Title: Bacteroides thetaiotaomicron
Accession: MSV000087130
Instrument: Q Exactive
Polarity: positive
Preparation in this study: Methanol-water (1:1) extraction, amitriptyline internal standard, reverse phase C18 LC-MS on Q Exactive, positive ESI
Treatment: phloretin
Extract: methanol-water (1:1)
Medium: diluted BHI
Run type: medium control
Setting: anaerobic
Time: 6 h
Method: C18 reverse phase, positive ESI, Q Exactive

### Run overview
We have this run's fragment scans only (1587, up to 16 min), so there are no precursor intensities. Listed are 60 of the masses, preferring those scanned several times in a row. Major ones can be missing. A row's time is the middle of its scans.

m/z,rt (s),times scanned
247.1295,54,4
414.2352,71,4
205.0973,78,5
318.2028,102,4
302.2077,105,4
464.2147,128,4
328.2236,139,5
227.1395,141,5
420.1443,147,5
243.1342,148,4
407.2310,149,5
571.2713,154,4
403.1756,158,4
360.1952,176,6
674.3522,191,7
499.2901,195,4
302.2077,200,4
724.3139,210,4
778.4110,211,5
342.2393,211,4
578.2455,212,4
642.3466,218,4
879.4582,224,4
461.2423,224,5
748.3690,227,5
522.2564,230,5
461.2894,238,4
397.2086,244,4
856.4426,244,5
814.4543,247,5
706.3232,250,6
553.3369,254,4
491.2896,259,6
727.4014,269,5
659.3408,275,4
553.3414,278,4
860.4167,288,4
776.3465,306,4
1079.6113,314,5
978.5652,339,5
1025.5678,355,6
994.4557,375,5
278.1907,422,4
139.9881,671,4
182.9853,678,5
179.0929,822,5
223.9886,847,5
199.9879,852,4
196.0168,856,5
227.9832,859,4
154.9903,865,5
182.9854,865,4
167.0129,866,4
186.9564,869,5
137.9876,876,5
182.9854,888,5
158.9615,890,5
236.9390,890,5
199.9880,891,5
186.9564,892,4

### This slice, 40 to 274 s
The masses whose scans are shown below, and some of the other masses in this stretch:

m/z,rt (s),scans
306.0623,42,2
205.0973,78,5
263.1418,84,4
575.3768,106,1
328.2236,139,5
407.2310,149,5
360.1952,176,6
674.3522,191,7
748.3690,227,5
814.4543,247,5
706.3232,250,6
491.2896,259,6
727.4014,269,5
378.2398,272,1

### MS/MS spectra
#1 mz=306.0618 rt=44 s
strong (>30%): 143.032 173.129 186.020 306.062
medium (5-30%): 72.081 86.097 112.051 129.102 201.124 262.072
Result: C9H17NNaO7S+; most likely C9H17NO7S as [M+Na]+. No structure assigned.
Candidates for C9H17NO7S [M+Na]+, with the chance of each:
O=C(O)C1CSC(C(O)C(O)C(O)C(O)CO)N1 0.15
O=CC(NC(CS)C(=O)O)C(O)C(O)C(O)CO 0.10
something else 0.75
Peak assignments:
72.081 = C4H10N+
86.097 = C5H12N+
143.032 = C4H8NaO4+ (loss of C5H9NO3S)
186.020 = C5H9NNaO3S+ (loss of C4H8O4)
262.072 = C8H17NNaO5S+ (loss of CO2)
306.062 = C9H17NNaO7S+ (precursor)

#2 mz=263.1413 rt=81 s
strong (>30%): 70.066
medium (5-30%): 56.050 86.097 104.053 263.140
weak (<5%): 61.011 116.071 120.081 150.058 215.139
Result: C11H23N2O3S+; most likely C11H22N2O3S as [M+H]+. No structure assigned. Class: Carboxylic acids and derivatives.
Candidates for C11H22N2O3S [M+H]+, with the chance of each:
methionylisoleucine, CCC(C)C(NC(=O)C(N)CCSC)C(=O)O 0.42
something else 0.58
Peak assignments:
56.050 = C3H6N+
70.066 = C4H8N+ (loss of C7H15NO3S)
86.097 = C5H12N+ (loss of C6H11NO3S)
104.053 = C4H10NS+ (loss of C7H13NO3)
120.081 = C8H10N+
150.058 = C5H12NO2S+ (loss of C6H11NO)
263.140 = C11H23N2O3S+ (precursor)

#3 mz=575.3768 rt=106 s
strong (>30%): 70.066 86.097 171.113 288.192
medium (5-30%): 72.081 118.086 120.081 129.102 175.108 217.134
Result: Composition C26H51N6O8+; not identified further.
Peak assignments:
70.066 = C4H8N+
72.081 = C4H10N+
86.097 = C5H12N+
118.086 = C5H12NO2+
120.081 = C8H10N+
129.102 = C6H13N2O+
171.113 = C8H15N2O2+
175.108 = C7H15N2O3+
217.134 = C13H17N2O+
288.192 = C13H26N3O4+

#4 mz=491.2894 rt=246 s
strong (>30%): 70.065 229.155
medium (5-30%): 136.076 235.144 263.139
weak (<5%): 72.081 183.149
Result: Composition C25H39N4O6+; not identified further.
Peak assignments:
70.065 = C4H8N+
72.081 = C4H10N+
136.076 = C8H10NO+
229.155 = C11H21N2O3+
235.144 = C13H19N2O2+
263.139 = C14H19N2O3+

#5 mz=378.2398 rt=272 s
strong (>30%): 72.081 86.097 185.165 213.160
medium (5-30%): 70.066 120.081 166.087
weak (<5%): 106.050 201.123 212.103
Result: C20H32N3O4+; most likely C20H31N3O4 as [M+H]+. No structure assigned. Class: Polypeptides.
Candidates for C20H31N3O4 [M+H]+, with the chance of each:
Ile-Val-Phe, CCC(C)C(N)C(=O)NC(C(=O)NC(Cc1ccccc1)C(=O)O)C(C)C 0.44
Leu-Val-Phe, CC(C)CC(N)C(=O)NC(C(=O)NC(Cc1ccccc1)C(=O)O)C(C)C 0.04
Val-Ile-Phe, CCC(C)C(NC(=O)C(N)C(C)C)C(=O)NC(Cc1ccccc1)C(=O)O 0.03
something else 0.49
Peak assignments:
70.066 = C4H8N+
72.081 = C4H10N+
86.097 = C5H12N+
120.081 = C8H10N+
166.087 = C9H12NO2+
185.165 = C10H21N2O+ (loss of C10H11NO3)
201.123 = C9H17N2O3+ (loss of C11H15NO)
212.103 = C9H14N3O3+ (loss of C11H18O)
213.160 = C11H21N2O2+ (loss of C9H11NO2)

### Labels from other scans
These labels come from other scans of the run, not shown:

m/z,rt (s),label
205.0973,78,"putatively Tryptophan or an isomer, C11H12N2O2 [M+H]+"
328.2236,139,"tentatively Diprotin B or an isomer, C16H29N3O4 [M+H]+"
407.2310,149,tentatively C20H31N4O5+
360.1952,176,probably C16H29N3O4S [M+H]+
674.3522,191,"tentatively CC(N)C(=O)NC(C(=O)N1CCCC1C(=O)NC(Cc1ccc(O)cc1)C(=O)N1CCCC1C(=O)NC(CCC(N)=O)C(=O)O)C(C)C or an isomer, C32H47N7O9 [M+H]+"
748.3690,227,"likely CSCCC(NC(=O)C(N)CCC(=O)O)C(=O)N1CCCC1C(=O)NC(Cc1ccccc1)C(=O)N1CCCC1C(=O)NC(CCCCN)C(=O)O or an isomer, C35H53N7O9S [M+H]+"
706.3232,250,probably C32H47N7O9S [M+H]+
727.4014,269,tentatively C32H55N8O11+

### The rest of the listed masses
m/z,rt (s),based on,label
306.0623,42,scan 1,probably C9H17NO7S [M+Na]+
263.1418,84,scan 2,probably C11H22N2O3S [M+H]+
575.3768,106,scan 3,C26H51N6O8+
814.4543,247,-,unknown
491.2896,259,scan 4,C25H39N4O6+
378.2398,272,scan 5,probably C20H31N3O4 [M+H]+